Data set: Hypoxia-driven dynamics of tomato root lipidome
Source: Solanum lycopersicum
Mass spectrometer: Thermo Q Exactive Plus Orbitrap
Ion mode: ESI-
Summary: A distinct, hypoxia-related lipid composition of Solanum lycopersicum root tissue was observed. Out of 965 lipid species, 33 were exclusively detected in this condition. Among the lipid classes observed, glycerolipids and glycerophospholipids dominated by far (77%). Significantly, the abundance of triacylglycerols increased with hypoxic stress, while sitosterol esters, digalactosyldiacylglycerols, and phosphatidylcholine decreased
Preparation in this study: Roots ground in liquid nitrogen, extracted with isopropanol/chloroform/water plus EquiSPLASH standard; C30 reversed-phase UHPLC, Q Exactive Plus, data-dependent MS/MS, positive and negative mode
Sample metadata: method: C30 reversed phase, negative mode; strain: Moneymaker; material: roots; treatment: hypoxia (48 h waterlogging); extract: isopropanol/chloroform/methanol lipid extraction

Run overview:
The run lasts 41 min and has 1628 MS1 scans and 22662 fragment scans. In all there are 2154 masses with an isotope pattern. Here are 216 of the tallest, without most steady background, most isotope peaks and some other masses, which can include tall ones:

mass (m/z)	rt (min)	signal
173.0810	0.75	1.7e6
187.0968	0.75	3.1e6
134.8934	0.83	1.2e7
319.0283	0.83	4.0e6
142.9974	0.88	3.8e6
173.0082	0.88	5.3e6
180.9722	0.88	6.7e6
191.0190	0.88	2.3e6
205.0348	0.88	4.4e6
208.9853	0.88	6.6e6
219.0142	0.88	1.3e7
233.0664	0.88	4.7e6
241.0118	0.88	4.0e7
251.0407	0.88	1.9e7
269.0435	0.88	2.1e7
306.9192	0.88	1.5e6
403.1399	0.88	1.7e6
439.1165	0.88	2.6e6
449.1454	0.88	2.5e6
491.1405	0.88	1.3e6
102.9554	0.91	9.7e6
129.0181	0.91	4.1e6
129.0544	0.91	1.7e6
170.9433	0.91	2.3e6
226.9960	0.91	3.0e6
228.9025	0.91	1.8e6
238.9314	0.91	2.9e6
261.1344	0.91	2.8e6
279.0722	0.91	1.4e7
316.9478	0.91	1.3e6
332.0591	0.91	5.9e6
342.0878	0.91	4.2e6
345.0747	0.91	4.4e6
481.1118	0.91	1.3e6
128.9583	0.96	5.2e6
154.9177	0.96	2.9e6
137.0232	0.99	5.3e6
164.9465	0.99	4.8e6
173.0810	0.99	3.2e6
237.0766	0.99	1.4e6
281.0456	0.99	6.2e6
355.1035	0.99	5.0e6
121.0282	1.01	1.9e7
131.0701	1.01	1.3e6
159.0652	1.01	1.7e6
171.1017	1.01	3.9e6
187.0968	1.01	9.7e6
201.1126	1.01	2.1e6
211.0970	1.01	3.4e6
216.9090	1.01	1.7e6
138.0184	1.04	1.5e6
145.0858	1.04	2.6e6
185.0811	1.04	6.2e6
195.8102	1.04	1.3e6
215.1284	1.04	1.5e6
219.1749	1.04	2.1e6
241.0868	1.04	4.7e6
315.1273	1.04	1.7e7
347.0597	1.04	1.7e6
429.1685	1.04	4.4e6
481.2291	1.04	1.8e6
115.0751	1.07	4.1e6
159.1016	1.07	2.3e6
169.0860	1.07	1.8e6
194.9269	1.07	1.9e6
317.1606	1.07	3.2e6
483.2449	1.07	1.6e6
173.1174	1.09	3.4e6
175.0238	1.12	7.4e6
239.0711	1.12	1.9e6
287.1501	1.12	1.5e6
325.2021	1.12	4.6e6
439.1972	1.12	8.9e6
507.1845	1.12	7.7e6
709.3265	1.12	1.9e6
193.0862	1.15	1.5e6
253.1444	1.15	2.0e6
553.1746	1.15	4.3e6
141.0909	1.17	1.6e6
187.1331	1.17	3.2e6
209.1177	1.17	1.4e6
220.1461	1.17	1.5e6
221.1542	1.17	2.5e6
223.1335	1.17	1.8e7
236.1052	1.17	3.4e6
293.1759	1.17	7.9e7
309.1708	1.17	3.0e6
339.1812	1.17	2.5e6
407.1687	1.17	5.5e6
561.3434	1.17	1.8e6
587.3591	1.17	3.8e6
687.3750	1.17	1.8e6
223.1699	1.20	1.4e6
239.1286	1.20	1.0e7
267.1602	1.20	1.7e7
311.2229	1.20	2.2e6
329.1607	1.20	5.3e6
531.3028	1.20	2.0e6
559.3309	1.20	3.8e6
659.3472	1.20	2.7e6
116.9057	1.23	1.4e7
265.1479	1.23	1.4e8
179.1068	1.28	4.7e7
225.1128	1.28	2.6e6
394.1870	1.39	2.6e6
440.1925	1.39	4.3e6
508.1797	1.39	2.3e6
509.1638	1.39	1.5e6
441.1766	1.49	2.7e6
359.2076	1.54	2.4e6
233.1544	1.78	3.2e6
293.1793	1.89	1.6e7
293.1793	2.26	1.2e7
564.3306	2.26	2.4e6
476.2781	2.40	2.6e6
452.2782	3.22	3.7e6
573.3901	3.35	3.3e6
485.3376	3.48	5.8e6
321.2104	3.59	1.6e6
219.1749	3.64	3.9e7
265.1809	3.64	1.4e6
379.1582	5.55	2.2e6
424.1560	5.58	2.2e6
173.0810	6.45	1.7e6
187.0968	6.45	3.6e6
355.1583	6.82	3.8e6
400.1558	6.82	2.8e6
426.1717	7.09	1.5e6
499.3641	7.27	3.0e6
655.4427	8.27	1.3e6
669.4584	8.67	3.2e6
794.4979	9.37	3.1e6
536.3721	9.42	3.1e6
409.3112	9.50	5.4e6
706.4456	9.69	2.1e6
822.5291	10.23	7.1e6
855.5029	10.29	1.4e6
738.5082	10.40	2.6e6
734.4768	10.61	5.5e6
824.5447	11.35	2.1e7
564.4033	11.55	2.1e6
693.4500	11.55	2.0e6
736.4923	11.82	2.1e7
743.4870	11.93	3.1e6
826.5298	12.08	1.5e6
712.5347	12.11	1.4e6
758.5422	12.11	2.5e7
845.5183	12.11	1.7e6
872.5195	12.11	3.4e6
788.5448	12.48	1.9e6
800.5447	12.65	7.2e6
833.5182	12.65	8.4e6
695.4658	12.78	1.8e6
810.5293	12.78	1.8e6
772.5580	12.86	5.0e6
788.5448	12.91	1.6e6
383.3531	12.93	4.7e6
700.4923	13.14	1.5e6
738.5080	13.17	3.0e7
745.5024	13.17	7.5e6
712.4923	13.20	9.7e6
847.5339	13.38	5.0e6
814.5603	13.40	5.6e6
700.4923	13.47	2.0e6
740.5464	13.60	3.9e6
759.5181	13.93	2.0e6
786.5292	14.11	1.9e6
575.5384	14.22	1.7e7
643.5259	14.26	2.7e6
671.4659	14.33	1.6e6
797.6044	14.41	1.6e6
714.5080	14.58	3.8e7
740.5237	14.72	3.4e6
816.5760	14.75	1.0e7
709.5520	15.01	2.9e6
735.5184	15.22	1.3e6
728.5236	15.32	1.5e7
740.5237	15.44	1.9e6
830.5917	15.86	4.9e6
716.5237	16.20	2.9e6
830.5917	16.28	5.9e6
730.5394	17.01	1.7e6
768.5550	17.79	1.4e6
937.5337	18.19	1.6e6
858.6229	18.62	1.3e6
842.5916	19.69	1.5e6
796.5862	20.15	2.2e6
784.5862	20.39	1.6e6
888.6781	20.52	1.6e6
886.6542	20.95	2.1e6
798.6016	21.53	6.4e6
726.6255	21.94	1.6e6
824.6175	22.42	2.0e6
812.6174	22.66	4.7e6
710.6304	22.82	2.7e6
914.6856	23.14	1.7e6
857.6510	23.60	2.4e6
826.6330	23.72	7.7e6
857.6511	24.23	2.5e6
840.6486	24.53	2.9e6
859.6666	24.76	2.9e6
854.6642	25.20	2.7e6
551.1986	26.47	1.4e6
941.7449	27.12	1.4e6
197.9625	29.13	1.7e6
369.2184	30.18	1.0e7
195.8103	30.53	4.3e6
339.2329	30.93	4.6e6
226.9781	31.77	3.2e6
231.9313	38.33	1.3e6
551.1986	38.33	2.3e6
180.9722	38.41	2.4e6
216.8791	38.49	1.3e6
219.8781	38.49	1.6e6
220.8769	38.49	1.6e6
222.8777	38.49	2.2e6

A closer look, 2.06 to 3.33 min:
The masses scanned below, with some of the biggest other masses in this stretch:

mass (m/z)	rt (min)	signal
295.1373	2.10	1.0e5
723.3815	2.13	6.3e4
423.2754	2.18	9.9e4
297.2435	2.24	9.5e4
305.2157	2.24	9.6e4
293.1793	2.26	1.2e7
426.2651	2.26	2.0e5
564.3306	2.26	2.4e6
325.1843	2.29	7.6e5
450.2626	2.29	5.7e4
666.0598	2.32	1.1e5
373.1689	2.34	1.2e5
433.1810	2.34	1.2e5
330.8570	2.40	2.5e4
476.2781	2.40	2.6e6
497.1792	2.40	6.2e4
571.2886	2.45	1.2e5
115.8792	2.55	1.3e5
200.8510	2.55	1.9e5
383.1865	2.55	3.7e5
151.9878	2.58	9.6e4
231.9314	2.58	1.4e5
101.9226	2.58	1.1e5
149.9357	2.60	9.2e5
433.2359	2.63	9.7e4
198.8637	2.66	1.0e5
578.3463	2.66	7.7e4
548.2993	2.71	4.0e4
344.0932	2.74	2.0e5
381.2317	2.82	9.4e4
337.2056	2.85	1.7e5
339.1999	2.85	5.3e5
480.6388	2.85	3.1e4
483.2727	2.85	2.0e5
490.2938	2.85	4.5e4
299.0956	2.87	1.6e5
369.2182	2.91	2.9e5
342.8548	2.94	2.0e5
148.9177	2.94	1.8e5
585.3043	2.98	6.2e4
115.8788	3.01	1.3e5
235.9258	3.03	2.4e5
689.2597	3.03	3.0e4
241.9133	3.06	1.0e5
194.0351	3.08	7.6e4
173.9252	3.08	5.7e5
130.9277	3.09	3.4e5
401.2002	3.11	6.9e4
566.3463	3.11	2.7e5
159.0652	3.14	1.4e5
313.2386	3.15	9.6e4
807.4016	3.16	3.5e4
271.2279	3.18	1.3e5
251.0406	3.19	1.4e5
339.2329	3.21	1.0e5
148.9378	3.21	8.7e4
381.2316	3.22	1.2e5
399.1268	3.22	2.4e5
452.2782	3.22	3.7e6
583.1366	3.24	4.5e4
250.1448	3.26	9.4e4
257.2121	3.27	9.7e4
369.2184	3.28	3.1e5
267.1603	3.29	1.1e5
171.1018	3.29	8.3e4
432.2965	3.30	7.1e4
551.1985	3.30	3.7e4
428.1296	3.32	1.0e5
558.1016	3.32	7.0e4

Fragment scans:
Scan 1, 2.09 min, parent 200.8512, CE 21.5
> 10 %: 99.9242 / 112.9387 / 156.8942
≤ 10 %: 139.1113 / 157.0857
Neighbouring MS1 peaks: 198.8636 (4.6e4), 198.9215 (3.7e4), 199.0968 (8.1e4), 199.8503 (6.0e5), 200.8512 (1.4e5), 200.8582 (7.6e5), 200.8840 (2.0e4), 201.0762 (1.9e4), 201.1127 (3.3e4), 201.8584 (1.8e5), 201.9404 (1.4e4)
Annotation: Likely inorganic or metal-containing ion. This scan alone may not settle the call. Confidence 0.78. The spectrum may be mixed.

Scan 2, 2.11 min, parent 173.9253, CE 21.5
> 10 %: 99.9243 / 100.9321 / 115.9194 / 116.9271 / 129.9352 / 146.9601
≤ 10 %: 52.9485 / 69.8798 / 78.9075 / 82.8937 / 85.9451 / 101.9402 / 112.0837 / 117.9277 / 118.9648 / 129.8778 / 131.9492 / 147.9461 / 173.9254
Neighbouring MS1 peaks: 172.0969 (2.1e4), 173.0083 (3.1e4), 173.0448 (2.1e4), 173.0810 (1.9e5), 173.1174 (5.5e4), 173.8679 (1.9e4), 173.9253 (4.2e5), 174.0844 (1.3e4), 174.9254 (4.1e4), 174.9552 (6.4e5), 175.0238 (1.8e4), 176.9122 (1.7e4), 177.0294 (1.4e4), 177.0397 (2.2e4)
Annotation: Likely inorganic or metal-containing ion. Confidence 0.80.

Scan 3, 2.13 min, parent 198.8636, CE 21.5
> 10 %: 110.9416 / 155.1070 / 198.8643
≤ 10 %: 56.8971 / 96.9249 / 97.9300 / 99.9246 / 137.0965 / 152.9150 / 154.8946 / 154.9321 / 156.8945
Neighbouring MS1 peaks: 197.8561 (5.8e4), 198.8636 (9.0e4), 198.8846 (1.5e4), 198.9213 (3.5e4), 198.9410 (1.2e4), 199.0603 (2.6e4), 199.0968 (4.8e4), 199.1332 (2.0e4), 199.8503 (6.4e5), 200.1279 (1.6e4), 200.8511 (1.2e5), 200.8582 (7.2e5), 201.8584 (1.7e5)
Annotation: Likely inorganic or metal-containing ion. Confidence 0.80. The spectrum may be mixed.

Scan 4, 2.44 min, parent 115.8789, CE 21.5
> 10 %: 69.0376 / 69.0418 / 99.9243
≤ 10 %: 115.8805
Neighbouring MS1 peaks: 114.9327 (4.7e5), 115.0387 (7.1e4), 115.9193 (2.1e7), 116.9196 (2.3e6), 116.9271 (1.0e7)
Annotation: Likely inorganic or metal-containing ion. This scan alone may not settle the call. Confidence 0.78. The spectrum may be mixed.

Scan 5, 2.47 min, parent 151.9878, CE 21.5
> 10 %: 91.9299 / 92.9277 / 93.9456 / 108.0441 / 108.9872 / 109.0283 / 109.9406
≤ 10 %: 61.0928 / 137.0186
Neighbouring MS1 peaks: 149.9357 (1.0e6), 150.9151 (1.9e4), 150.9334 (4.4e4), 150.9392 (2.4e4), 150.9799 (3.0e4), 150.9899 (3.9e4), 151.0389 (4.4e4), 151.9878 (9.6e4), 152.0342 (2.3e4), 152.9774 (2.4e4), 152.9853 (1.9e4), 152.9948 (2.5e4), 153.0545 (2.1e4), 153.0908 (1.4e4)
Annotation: Likely inorganic or metal-containing ion. Confidence 0.80.

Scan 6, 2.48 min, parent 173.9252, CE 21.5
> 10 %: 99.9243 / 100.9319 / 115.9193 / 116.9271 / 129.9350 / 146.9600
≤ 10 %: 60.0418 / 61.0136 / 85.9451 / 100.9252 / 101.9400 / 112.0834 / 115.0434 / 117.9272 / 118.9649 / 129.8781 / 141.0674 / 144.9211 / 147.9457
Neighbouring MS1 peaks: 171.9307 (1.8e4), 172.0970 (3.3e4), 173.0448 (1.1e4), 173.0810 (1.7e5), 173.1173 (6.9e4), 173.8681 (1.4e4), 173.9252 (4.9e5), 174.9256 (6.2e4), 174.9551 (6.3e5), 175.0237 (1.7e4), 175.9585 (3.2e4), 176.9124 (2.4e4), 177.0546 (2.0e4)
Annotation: Likely inorganic or metal-containing ion. Confidence 0.80.

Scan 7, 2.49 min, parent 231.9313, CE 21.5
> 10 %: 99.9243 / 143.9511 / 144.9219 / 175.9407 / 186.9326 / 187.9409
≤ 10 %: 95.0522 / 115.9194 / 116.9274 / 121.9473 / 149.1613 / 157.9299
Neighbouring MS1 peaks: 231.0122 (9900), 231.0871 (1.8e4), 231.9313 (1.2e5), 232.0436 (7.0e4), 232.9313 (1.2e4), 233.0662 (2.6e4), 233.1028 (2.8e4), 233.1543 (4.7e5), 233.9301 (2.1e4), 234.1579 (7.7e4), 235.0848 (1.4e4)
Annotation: Likely inorganic or metal-containing ion. Confidence 0.80.

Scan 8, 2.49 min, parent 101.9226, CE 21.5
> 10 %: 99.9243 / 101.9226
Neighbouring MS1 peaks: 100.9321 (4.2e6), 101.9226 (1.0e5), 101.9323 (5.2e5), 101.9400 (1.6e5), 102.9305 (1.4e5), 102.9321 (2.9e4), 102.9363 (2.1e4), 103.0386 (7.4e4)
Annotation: Likely inorganic or metal-containing ion. This scan alone may not settle the call. Confidence 0.78. The spectrum may be mixed.

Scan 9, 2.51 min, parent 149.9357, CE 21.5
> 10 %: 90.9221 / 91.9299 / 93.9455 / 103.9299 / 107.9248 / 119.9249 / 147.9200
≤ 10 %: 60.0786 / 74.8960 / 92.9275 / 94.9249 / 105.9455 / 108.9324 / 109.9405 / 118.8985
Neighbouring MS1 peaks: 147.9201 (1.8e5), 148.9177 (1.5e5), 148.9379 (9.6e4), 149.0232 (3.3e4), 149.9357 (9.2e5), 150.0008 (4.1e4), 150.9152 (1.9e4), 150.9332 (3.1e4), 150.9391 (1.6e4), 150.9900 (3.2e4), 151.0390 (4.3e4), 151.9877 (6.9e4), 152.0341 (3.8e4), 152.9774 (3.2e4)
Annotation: Likely inorganic or metal-containing ion. Confidence 0.80.

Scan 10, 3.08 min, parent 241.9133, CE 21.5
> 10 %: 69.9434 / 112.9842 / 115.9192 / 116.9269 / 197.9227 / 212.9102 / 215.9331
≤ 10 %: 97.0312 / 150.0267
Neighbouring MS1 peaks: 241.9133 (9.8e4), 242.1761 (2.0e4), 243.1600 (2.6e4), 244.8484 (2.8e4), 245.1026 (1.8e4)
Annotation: Likely inorganic or metal-containing ion. Confidence 0.80.

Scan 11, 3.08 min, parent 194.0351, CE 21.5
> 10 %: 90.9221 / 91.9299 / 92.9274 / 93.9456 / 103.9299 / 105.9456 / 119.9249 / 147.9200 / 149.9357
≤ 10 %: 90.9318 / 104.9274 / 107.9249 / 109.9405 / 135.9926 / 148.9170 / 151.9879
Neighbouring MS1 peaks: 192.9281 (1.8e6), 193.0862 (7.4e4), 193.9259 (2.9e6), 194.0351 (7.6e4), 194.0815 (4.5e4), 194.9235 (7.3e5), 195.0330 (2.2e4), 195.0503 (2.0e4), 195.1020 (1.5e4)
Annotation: Likely inorganic or metal-containing ion. Confidence 0.80. The spectrum may be mixed.

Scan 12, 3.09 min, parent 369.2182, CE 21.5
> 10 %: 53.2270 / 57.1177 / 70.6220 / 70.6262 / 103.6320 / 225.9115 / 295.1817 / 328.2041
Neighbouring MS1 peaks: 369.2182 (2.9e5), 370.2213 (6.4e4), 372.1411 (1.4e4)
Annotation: Ion formula probably C22H29N2O3-. This scan alone may not settle the call. Some main peaks are unassigned, so the spectrum may be mixed.

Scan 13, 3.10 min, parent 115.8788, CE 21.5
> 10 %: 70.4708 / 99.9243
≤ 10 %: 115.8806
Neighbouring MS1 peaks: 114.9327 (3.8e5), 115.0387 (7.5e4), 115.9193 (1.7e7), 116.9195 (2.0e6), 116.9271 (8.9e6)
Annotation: Likely inorganic or metal-containing ion. This scan alone may not settle the call. Confidence 0.78. The spectrum may be mixed.

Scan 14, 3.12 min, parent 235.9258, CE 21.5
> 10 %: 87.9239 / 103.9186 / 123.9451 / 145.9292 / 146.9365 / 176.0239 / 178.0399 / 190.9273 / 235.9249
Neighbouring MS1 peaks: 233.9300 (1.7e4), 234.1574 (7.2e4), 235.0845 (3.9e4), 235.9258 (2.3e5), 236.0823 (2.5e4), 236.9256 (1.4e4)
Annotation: Likely inorganic or metal-containing ion. Confidence 0.80.

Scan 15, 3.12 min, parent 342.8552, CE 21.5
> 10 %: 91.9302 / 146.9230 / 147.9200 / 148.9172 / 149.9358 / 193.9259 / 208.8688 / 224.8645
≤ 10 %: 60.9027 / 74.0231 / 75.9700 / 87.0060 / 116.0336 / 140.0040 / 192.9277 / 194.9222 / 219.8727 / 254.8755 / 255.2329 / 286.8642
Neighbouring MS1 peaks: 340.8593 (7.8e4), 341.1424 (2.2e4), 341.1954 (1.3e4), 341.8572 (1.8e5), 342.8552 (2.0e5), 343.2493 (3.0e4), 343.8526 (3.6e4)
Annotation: Likely inorganic or metal-containing ion. Confidence 0.80.

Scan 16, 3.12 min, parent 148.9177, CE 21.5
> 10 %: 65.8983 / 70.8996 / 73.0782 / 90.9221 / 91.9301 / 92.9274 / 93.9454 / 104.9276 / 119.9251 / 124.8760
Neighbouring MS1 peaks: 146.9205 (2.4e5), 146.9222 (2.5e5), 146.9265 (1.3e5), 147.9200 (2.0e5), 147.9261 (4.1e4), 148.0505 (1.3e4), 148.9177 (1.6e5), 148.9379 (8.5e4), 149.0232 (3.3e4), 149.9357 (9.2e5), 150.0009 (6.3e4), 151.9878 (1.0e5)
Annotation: Likely inorganic or metal-containing ion. This scan alone may not settle the call. Confidence 0.78.

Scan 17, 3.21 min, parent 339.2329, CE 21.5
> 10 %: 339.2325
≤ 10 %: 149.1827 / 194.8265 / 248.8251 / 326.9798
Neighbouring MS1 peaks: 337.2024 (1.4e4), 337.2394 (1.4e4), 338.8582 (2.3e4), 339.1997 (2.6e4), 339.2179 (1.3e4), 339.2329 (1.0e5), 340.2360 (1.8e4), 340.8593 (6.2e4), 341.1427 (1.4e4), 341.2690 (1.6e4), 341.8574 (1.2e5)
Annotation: Ion formula C23H31O2-; adduct and structure open. This scan alone may not settle the call.

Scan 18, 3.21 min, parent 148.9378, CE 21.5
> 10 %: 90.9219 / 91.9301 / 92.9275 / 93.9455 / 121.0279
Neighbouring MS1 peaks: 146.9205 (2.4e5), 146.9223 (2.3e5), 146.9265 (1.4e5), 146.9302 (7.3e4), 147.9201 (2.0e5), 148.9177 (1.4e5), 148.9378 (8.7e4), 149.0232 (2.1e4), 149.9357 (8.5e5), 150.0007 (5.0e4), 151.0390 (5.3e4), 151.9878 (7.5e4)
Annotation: Likely inorganic or metal-containing ion. Confidence 0.80. The spectrum may be mixed.

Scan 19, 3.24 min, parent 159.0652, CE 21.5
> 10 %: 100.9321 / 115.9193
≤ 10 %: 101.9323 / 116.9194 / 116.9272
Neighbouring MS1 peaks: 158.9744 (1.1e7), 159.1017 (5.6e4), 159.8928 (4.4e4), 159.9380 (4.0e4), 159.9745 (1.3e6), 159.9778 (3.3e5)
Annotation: Likely inorganic or metal-containing ion. Confidence 0.80. The spectrum may be mixed.

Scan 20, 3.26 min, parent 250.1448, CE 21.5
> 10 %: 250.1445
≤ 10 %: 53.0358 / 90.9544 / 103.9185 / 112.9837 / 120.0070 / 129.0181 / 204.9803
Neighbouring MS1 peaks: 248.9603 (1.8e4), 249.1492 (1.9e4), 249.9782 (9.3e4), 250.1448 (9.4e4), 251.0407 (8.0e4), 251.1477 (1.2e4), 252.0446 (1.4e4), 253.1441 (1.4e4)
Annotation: Likely inorganic or metal-containing ion. This scan alone may not settle the call. Confidence 0.78.

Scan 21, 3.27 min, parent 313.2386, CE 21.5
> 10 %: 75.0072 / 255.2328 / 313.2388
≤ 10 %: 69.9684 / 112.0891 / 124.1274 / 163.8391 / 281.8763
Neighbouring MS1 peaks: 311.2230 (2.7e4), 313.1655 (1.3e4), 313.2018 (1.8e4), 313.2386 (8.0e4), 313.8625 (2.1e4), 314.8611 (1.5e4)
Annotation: Likely formula C18H34O4 ([M-H]-, ion C18H33O4-).

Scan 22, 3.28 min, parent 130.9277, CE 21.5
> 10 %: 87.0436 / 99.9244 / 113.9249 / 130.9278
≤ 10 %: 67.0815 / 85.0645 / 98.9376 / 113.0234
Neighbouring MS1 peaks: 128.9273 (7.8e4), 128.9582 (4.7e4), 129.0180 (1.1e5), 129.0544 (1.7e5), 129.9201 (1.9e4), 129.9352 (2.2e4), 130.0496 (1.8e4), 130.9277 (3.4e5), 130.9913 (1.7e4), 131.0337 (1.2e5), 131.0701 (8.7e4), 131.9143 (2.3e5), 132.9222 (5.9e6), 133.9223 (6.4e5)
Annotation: Likely inorganic or metal-containing ion. Confidence 0.80.

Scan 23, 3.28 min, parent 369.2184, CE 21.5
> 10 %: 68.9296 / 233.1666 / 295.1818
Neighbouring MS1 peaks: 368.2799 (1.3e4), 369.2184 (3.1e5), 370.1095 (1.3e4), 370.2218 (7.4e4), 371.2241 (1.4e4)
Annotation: Ion formula probably C22H29N2O3-. Confidence 0.82.
Fragment ions:
233.1666 C14H21N2O- (loss of C8H8O2)
295.1818 C19H23N2O- (loss of C3H6O2)

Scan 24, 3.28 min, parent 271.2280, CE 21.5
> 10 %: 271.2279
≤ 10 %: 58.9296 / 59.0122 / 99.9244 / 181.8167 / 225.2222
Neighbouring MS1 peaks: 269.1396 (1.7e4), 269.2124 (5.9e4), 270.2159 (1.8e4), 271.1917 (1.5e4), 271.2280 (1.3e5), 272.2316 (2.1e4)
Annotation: Ion formula probably C16H31O3-.

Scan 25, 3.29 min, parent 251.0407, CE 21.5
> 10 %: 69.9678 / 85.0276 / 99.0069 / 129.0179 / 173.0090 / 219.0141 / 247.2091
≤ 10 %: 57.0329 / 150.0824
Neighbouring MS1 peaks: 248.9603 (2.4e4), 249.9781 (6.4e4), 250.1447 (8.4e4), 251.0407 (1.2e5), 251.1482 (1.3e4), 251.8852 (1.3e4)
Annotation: Ion formula C8H11O9-; adduct and structure open.

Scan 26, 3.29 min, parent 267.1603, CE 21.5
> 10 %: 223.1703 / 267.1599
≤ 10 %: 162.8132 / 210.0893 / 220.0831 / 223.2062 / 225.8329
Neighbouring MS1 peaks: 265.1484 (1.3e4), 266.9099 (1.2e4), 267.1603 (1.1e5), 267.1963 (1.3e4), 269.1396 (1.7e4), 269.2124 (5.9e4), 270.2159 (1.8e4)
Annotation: Ion formula C15H23O4-; adduct and structure open. This scan alone may not settle the call. Confidence 0.98.
Fragment ions:
210.0893 C11H14O4-•
223.1703 C14H23O2- (loss of CO2)
267.1599 precursor

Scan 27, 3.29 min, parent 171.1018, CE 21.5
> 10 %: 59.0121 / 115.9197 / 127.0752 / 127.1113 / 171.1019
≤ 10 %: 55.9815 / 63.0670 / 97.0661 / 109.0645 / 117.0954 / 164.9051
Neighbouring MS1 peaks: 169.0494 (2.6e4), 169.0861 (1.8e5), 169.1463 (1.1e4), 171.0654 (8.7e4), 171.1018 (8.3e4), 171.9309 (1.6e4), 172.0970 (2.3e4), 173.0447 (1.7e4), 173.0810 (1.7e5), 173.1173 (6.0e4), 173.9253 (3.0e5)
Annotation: Formula: undetermined. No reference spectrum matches. The spectrum may be mixed.

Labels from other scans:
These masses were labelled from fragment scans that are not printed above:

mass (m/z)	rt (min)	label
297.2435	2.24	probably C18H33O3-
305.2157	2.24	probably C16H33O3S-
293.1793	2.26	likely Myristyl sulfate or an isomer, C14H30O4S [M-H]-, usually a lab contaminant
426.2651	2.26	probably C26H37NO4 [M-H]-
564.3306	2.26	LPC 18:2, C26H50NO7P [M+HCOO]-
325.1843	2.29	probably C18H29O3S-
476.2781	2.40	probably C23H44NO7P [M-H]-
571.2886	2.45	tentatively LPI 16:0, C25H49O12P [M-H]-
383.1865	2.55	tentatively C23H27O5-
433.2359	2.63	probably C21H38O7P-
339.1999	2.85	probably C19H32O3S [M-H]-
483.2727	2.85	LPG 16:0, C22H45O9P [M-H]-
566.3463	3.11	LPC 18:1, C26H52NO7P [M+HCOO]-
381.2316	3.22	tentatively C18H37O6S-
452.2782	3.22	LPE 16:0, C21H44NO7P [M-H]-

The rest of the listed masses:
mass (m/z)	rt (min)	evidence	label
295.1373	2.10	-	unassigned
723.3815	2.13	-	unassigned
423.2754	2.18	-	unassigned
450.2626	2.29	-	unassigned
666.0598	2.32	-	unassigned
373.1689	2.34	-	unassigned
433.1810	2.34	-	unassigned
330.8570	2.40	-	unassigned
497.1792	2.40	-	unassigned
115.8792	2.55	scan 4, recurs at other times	probably an inorganic or metal-containing ion (perhaps background, or a peak's tail)
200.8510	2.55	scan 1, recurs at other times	probably an inorganic or metal-containing ion (perhaps background, or a peak's tail)
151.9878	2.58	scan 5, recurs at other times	probably an inorganic or metal-containing ion (perhaps background, or a peak's tail)
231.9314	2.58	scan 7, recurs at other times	probably an inorganic or metal-containing ion (perhaps background, or a peak's tail)
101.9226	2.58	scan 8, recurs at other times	probably an inorganic or metal-containing ion (perhaps background, or a peak's tail)
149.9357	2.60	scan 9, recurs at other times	probably an inorganic or metal-containing ion (perhaps background, or a peak's tail)
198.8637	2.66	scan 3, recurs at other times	probably an inorganic or metal-containing ion (perhaps background, or a peak's tail)
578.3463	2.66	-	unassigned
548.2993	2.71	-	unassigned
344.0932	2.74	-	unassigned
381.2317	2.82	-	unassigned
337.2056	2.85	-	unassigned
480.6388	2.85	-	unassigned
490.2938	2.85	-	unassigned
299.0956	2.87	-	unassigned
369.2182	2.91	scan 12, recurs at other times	tentatively C22H29N2O3- (the spectrum may be mixed) (perhaps background, or a peak's tail)
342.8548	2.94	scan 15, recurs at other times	probably an inorganic or metal-containing ion (perhaps background, or a peak's tail)
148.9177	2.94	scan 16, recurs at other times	probably an inorganic or metal-containing ion (perhaps background, or a peak's tail)
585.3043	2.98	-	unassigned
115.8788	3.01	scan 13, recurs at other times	probably an inorganic or metal-containing ion (perhaps background, or a peak's tail)
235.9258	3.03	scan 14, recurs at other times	probably an inorganic or metal-containing ion (perhaps background, or a peak's tail)
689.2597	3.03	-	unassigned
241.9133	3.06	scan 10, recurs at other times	probably an inorganic or metal-containing ion (perhaps background, or a peak's tail)
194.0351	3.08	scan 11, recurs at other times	probably an inorganic or metal-containing ion (perhaps background, or a peak's tail)
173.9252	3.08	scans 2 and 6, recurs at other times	probably an inorganic or metal-containing ion (perhaps background, or a peak's tail)
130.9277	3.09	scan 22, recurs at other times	probably an inorganic or metal-containing ion (perhaps background, or a peak's tail)
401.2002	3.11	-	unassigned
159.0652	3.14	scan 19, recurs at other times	probably an inorganic or metal-containing ion (perhaps background, or a peak's tail)
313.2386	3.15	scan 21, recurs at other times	probably C18H34O4 [M-H]- (perhaps background, or a peak's tail)
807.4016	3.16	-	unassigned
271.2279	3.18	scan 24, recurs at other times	tentatively C16H31O3- (perhaps background, or a peak's tail)
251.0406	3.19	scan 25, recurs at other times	probably C8H11O9- (perhaps background, or a peak's tail)
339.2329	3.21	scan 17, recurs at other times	probably C23H31O2- (perhaps background, or a peak's tail)
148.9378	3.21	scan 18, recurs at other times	probably an inorganic or metal-containing ion (perhaps background, or a peak's tail)
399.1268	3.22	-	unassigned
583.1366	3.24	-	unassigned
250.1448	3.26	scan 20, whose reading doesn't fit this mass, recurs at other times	unassigned (perhaps background, or a peak's tail)
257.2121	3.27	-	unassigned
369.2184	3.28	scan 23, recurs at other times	tentatively C22H29N2O3- (perhaps background, or a peak's tail)
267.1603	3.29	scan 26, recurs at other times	probably C15H23O4- (perhaps background, or a peak's tail)
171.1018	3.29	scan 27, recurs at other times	unassigned (perhaps background, or a peak's tail)
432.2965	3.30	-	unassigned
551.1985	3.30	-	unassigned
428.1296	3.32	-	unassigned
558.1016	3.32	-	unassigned